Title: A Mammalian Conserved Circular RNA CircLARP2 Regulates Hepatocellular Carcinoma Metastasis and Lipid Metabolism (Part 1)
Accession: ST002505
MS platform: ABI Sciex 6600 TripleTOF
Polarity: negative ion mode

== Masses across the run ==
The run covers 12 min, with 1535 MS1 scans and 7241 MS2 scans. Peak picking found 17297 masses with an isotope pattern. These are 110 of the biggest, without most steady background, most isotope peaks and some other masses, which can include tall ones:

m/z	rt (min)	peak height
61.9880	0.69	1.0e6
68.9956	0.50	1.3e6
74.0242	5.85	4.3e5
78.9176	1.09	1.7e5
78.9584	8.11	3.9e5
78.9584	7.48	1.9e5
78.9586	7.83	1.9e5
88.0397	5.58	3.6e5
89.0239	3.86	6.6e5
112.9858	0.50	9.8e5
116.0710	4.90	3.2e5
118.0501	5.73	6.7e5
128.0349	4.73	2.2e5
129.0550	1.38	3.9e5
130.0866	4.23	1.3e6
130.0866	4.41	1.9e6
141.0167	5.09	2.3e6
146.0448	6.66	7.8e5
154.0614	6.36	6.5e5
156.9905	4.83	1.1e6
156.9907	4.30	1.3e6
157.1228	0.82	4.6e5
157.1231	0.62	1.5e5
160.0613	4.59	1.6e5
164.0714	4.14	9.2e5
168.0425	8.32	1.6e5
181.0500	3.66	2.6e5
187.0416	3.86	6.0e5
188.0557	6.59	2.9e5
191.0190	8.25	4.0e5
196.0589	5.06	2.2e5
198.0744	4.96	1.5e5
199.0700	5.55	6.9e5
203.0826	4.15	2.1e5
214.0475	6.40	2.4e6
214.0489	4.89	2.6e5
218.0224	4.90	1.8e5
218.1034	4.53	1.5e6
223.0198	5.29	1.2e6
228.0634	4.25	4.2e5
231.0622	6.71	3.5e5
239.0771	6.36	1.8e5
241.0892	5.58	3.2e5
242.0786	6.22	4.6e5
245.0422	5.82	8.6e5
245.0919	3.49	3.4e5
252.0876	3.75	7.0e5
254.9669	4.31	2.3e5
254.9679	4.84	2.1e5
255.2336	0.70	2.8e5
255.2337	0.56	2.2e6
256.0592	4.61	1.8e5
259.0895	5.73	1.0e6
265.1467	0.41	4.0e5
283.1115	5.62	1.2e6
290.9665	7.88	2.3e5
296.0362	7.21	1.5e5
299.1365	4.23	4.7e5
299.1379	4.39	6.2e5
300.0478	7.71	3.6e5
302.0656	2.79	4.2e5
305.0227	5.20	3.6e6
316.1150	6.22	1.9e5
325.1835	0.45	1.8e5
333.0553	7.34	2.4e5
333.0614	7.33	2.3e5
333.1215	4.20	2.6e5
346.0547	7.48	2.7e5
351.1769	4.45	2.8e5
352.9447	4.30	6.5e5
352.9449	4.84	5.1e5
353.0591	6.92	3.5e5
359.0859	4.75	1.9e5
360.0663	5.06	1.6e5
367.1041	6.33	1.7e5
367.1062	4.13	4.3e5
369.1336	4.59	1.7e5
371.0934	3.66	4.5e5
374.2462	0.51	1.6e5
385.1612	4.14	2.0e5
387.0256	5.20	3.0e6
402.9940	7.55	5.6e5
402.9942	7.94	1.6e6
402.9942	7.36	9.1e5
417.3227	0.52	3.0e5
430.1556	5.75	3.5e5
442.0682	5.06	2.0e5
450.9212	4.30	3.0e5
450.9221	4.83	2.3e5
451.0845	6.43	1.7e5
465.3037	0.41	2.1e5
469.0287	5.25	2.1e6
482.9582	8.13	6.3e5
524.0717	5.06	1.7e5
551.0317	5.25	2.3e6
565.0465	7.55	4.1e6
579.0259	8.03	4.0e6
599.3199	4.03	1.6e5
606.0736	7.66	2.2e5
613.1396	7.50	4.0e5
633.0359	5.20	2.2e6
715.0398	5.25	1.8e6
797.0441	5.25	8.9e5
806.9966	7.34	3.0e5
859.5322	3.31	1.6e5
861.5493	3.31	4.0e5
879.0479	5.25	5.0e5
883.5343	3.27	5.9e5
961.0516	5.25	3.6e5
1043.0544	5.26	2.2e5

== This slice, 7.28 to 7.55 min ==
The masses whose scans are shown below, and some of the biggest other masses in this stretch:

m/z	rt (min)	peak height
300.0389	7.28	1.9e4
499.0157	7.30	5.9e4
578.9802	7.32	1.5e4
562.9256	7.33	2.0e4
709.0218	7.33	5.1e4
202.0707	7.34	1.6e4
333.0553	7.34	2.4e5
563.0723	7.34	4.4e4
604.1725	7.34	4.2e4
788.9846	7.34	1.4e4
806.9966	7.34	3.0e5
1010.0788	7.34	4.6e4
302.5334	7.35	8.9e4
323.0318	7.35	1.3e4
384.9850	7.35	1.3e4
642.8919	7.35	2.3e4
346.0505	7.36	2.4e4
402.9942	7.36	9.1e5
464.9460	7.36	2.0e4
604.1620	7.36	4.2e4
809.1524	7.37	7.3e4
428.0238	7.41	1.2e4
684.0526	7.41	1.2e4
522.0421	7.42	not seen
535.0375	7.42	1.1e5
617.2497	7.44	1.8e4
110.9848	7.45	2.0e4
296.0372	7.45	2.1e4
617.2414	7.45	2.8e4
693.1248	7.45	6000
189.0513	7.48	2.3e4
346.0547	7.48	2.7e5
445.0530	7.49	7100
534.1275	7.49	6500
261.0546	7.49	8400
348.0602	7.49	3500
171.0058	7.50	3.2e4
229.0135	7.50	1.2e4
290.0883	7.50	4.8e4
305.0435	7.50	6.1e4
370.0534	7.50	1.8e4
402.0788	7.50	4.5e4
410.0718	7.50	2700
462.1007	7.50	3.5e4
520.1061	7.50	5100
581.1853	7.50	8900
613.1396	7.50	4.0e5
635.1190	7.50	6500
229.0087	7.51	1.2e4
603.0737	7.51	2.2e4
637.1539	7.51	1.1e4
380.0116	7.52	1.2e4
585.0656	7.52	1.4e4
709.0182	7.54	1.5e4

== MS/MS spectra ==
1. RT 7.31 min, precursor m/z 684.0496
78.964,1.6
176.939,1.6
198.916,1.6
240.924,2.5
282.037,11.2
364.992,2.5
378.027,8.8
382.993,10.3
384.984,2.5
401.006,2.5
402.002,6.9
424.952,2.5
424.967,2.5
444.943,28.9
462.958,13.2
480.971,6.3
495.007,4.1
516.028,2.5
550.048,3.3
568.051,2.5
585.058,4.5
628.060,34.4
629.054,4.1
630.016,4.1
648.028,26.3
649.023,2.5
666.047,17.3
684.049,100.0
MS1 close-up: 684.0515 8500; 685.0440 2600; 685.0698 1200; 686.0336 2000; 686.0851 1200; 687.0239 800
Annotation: Neutral losses: 2 H2O to 648.028, 3 H2O to 630.016, C8H13NO5 to 480.971.

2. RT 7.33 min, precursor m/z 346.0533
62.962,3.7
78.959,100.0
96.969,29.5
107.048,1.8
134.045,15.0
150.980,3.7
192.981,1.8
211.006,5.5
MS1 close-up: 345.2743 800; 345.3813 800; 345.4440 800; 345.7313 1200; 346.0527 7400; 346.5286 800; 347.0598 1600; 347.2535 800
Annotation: C10H14N5O7P, seen as [M-H]-. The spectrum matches adenosine 5'-monophosphate, Nc1ncnc2c1ncn2C1OC(COP(=O)(O)O)C(O)C1O (MSI level 2). The spectrum does not separate it from 3'-AMP (Nc1ncnc2c1ncn2C1OC(CO)C(OP(=O)(O)O)C1O). Class: Nucleosides, nucleotides, and analogues / Purine nucleotides.
Peaks: m/z 150.980 C3H4O5P-; m/z 134.045 C4H8NO4-; m/z 96.969 H2O4P-; m/z 78.959 O3P-

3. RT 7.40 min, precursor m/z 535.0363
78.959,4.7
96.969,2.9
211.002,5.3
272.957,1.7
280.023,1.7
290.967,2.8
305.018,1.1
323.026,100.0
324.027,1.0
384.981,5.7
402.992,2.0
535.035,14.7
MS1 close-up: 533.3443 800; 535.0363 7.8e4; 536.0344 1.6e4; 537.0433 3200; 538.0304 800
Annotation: Composition C14H21N2O16P2-; not identified further. Likely class: Pyrimidine nucleotides.
Peaks: m/z 535.035 precursor; m/z 78.959 O3P-

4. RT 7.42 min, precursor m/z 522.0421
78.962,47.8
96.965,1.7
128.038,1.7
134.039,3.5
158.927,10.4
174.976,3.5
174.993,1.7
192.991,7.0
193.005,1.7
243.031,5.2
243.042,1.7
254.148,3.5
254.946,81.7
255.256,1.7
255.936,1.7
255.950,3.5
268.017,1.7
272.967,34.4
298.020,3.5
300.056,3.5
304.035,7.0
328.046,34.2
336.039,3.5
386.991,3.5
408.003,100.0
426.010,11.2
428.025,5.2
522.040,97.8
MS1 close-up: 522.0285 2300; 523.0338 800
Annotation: Likely formula C15H19N5O12P2 ([M-H]-, ion C15H18N5O12P2-). Likely class: Purine nucleotides.
Candidates for C15H19N5O12P2 [M-H]-, with the chance of each: 0.16 Nc1ncnc2c1ncn2C1OC(COP(=O)(O)OP(=O)(O)OCC2C=CC(=O)O2)C(O)C1O (in silico); 0.84 something else

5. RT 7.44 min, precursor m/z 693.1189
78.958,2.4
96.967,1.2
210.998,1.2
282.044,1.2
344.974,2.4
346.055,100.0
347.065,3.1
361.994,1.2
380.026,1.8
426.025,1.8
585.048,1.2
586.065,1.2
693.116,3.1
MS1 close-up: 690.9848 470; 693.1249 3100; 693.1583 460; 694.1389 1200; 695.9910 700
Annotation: Composition C20H27N10O14P2-; not identified further. Likely class: Purine nucleotides. Another ion of the same compound would help confirm this.

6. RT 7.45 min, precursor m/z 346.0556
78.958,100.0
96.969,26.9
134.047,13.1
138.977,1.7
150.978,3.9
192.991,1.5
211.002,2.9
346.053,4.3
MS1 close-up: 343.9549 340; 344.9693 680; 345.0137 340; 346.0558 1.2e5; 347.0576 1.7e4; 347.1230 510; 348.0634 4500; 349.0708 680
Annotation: [M-H]- of adenosine 5'-monophosphate (C10H14N5O7P); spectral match. Nc1ncnc2c1ncn2C1OC(COP(=O)(O)O)C(O)C1O Alternative with the same formula: 3'-AMP (Nc1ncnc2c1ncn2C1OC(CO)C(OP(=O)(O)O)C1O). Belongs to Nucleosides, nucleotides, and analogues / Purine nucleotides.
Peaks: m/z 346.053 precursor; m/z 134.047 C5H4N5-; m/z 96.969 H2O4P-; m/z 78.958 O3P-

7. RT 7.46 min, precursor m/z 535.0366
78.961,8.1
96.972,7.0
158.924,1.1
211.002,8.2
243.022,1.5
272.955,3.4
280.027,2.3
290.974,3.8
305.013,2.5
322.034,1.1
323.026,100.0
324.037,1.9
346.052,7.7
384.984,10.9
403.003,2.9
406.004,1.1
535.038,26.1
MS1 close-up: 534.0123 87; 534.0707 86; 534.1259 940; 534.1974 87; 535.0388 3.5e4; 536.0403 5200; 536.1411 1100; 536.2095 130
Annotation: Composition C14H21N2O16P2-; not identified further. Likely class: Pyrimidine nucleotides.
Peaks: m/z 535.038 precursor; m/z 346.052 C9H17NO11P-

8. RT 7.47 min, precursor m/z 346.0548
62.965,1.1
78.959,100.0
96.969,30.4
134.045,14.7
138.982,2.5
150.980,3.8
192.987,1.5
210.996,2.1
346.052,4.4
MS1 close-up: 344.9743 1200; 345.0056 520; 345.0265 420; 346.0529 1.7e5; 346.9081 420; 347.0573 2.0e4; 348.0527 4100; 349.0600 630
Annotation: Level 2: adenosine 5'-monophosphate | C10H14N5O7P | [M-H]- | C1(O)C(O)C(COP(=O)(O)O)OC1n1cnc2c(N)ncnc21 The spectrum does not separate it from 2'-Deoxyguanosine 5'-monophosphate (Nc1nc(=O)c2ncn(C3CC(O)C(COP(=O)(O)O)O3)c2[nH]1). Belongs to Nucleosides, nucleotides, and analogues / Purine nucleotides.
Peaks: m/z 346.052 precursor; m/z 150.980 C3H4O5P-; m/z 134.045 C4H8NO4-; m/z 96.969 H2O4P-; m/z 78.959 O3P-

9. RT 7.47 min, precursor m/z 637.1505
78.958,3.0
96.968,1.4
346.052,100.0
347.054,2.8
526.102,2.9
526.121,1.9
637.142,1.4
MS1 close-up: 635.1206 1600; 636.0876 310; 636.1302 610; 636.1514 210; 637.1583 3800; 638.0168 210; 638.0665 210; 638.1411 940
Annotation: Likely formula C21H31N6O15P ([M-H]-, ion C21H30N6O15P-). Likely class: Purine nucleotides.
Candidates for C21H31N6O15P [M-H]-, with the chance of each: 0.17 CC(=O)NC1C(O)CC(OP(=O)(O)OCC2OC(n3cnc4c(N)ncnc43)C(O)C2O)(C(=O)O)OC1C(O)C(O)CO (in silico); 0.83 something else

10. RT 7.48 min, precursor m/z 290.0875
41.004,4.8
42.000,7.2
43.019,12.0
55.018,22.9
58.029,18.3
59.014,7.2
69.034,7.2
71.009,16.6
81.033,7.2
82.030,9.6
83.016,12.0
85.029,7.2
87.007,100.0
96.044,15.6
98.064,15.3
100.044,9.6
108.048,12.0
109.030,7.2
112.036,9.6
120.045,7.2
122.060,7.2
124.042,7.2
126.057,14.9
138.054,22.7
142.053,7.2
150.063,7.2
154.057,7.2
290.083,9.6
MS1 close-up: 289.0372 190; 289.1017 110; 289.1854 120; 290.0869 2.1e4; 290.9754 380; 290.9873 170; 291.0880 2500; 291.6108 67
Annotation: Ion formula probably C11H16NO8-. This scan alone may not settle the call. Much of the strong signal is not assigned to this ion.

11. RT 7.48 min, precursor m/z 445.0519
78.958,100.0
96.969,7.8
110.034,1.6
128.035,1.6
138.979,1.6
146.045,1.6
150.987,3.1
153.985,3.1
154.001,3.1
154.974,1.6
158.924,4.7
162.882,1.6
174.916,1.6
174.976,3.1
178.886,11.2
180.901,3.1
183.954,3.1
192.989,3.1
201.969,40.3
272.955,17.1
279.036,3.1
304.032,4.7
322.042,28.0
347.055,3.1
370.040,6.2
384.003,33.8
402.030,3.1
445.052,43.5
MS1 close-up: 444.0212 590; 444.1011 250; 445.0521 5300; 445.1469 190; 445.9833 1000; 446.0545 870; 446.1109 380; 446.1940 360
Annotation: Putatively Cdp-ethanolamine (C11H20N4O11P2, [M-H]-): NCCOP(=O)(O)OP(=O)(O)OCC1OC(n2ccc(N)nc2=O)C(O)C1O. (Nucleosides, nucleotides, and analogues / Pyrimidine nucleotides).
Peaks: m/z 445.052 precursor; m/z 96.969 H2O4P- dihydrogen phosphate; m/z 78.958 O3P- metaphosphate

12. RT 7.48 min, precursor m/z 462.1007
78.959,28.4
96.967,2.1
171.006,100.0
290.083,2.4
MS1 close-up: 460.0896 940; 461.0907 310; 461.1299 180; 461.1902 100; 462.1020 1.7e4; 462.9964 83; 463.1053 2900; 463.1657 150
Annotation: Likely formula C14H26NO14P ([M-H]-, ion C14H25NO14P-).
Peaks: m/z 171.006 C3H8O6P-; m/z 78.959 O3P-
Candidates for C14H26NO14P [M-H]-, with the chance of each: 0.17 CC(=O)NC1C(O)CC(OP(=O)(O)OCC(O)CO)(C(=O)O)OC1C(O)C(O)CO (in silico); 0.83 something else

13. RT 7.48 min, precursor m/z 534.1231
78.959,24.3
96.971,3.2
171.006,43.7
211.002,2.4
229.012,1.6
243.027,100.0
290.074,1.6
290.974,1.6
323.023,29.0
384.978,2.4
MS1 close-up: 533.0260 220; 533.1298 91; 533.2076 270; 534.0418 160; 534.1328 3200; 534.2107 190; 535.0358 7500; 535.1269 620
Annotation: [M-H]- of C17H30NO16P; a weak lead is COC1OC(COP(=O)(O)OC2(C(=O)O)CC(O)C(NC(C)=O)C(C(O)C(O)CO)O2)C(O)C1O or something close to it.
Peaks: m/z 323.023 C10H11O12-; m/z 243.027 C6H12O8P-; m/z 171.006 C3H8O6P-; m/z 78.959 O3P-
Candidates for C17H30NO16P [M-H]-, with the chance of each: 0.41 COC1OC(COP(=O)(O)OC2(C(=O)O)CC(O)C(NC(C)=O)C(C(O)C(O)CO)O2)C(O)C1O; 0.59 something else

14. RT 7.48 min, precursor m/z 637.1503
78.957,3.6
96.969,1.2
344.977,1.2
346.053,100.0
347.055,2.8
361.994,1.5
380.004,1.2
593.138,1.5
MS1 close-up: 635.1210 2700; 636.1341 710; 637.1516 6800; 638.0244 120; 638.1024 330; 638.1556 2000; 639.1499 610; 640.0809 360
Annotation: Likely formula C21H31N6O15P ([M-H]-, ion C21H30N6O15P-). Likely class: Purine nucleotides.
Candidates for C21H31N6O15P [M-H]-, with the chance of each: 0.17 CC(=O)NC1C(O)CC(OP(=O)(O)OCC2OC(n3cnc4c(N)ncnc43)C(O)C2O)(C(=O)O)OC1C(O)C(O)CO (in silico); 0.83 something else

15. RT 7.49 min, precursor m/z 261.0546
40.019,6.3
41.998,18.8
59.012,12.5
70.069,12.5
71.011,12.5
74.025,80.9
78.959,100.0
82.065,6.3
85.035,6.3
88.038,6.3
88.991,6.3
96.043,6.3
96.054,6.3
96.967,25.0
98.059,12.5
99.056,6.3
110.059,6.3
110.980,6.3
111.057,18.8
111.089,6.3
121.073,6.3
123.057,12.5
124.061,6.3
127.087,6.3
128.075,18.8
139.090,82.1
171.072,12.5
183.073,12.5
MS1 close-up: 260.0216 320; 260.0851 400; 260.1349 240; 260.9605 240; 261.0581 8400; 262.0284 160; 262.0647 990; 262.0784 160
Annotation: Low-mass fragments fit 111.057 C5H7N2O-, 99.056 C4H7N2O-, 74.025 C2H4NO2-, 40.019 C2H2N-. Possible markers: 74.025 (glycinate).

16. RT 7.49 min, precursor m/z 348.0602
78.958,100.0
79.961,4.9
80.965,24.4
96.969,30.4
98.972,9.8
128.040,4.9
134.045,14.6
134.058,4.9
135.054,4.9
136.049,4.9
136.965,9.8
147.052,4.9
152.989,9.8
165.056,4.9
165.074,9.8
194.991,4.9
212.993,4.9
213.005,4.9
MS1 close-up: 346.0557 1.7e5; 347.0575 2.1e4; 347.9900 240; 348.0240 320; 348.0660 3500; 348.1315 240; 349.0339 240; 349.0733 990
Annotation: Ion formula probably C11H15N3O8P-.
Peaks: m/z 212.993 C3H6N2O7P-; m/z 165.056 C9H9O3-; m/z 136.965 C2H2O5P-; m/z 134.045 C4H8NO4-; m/z 96.969 H2O4P-; m/z 78.958 O3P-
Candidates for C11H16N3O8P [M-H]-, with the chance of each: 0.09 C=Cc1cn(C2OC(COP(=O)(O)O)C(O)C2O)c(=O)nc1N (in silico); 0.04 O=c1nc2c(cn1C1CC(O)C(COP(=O)(O)O)O1)CCON2; 0.87 something else

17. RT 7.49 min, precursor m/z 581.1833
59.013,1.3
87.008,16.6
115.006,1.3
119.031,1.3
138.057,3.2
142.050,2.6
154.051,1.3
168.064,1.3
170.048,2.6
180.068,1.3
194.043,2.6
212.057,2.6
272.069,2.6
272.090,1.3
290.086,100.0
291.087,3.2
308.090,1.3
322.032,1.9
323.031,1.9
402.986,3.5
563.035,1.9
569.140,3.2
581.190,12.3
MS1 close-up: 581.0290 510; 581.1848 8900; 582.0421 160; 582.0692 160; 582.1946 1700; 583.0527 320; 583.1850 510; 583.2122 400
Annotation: Ion formula probably C22H33N2O16-.
Peaks: m/z 87.008 C3H3O3-

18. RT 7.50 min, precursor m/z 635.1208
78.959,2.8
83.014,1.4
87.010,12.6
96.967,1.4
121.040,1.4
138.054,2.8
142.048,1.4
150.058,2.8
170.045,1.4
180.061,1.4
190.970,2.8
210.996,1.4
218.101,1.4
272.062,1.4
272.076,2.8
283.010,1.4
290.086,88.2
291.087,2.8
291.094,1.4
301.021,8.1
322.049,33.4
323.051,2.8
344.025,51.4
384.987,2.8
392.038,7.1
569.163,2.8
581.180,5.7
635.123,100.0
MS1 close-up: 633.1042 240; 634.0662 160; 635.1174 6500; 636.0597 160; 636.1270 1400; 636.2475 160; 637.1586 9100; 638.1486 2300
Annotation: Composition C20H29N4NaO16P-; not identified further. Likely class: Pyrimidine nucleotides. Another ion of the same compound would help confirm this.

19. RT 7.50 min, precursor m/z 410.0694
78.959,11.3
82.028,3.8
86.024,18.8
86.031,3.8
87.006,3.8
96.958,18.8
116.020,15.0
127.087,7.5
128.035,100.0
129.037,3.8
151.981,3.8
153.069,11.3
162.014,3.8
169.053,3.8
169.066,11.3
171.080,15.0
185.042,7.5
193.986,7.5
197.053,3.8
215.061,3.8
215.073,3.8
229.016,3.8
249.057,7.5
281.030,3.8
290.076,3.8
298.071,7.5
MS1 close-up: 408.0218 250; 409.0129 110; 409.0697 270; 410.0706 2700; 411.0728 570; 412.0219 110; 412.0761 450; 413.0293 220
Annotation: Low-mass fragments fit 128.035 C5H6NO3-, 86.024 C3H4NO2-.

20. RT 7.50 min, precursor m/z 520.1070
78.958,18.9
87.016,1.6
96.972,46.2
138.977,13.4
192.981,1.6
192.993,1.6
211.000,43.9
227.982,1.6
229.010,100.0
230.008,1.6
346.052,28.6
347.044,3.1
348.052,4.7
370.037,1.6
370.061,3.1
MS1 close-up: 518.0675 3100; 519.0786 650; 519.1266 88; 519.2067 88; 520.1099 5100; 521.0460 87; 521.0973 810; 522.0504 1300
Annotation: Formula candidates: C16H27NO16P- 0.16.

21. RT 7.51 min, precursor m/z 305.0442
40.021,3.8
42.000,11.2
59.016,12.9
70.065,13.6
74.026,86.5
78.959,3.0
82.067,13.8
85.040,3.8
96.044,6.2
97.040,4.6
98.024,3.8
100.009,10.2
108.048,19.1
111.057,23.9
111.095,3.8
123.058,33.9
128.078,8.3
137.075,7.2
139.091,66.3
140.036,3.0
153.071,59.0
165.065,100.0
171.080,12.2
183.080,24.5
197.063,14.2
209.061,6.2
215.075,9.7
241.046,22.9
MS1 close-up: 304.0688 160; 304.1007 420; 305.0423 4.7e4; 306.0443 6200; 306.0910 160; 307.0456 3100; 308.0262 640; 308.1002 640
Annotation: Ion formula probably C10H13N2O7S-.

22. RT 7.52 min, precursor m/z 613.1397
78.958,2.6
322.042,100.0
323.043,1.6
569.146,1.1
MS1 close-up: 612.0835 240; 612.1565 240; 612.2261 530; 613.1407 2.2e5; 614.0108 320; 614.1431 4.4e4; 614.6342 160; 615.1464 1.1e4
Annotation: Likely CMP-N-acetyl-beta-neuraminate, CC(=O)NC1C(O)CC(OP(=O)(O)OCC2OC(n3ccc(N)nc3=O)C(O)C2O)(C(=O)O)OC1C(O)C(O)CO (C20H31N4O16P, [M-H]-). Likely class: Pyrimidine nucleotides.
Candidates for C20H31N4O16P [M-H]-, with the chance of each: 0.75 CMP-N-acetyl-beta-neuraminate, CC(=O)NC1C(O)CC(OP(=O)(O)OCC2OC(n3ccc(N)nc3=O)C(O)C2O)(C(=O)O)OC1C(O)C(O)CO; 0.25 something else

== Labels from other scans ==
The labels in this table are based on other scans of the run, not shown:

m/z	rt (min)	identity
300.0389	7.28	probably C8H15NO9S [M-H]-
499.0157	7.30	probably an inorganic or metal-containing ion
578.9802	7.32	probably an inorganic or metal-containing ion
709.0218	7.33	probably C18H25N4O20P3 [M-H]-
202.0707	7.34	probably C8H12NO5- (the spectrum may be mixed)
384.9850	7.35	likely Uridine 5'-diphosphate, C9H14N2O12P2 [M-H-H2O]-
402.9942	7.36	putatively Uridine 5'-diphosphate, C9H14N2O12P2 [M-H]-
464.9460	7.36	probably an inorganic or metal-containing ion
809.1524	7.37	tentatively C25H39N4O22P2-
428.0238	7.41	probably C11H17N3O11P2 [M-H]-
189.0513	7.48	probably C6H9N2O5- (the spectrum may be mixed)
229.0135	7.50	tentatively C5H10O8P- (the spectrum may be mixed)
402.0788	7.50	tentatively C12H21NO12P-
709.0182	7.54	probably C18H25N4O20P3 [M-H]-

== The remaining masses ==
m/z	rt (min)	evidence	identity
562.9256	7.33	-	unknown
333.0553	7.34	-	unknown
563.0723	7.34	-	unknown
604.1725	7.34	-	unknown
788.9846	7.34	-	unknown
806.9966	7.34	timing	probably [2M-H]- of the molecule that gives 402.9942 (putatively Uridine 5'-diphosphate)
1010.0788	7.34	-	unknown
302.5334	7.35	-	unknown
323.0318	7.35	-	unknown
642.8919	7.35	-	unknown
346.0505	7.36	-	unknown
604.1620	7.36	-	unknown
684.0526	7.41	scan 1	unknown
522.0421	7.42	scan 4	probably C15H19N5O12P2 [M-H]- (not in the survey scan, so doubtful)
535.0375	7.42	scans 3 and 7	C14H21N2O16P2-
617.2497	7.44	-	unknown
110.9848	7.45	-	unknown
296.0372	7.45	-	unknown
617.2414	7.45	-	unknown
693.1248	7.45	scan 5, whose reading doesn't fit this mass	unknown
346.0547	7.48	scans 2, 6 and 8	putatively adenosine 5'-monophosphate or an isomer, C10H14N5O7P [M-H]-
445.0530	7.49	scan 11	putatively Cdp-ethanolamine, C11H20N4O11P2 [M-H]-
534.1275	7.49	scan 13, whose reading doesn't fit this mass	unknown
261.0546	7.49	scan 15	unknown
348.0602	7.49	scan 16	tentatively C11H15N3O8P-
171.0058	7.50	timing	probably an in-source fragment of the molecule that gives 462.1007 (C14H26NO14P)
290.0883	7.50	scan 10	tentatively C11H16NO8- (the spectrum may be mixed)
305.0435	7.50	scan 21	tentatively C10H13N2O7S-
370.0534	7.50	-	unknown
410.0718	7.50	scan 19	unknown
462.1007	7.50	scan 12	probably C14H26NO14P [M-H]-
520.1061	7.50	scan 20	unknown
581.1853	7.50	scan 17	tentatively C22H33N2O16-
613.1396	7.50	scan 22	likely CMP-N-acetyl-beta-neuraminate, C20H31N4O16P [M-H]-
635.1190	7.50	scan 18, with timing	probably [M+Na-2H]- of the molecule that gives 613.1396 (likely CMP-N-acetyl-beta-neuraminate)
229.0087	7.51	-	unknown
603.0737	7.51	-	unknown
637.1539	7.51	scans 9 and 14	probably C21H31N6O15P [M-H]-
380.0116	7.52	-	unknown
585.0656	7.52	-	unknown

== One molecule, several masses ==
- At 7.36 min, 2 masses probably come from one molecule, putatively Uridine 5'-diphosphate (C9H14N2O12P2): 402.9942 [M-H]- and 806.9966 [2M-H]-.
- At 7.50 min, 2 masses probably come from one molecule, likely CMP-N-acetyl-beta-neuraminate (C20H31N4O16P): 613.1396 [M-H]- and 635.1190 [M+Na-2H]-.
- At 7.50 min, 2 masses probably come from one molecule, C14H26NO14P: 462.1007 [M-H]- and 171.0058 fragment.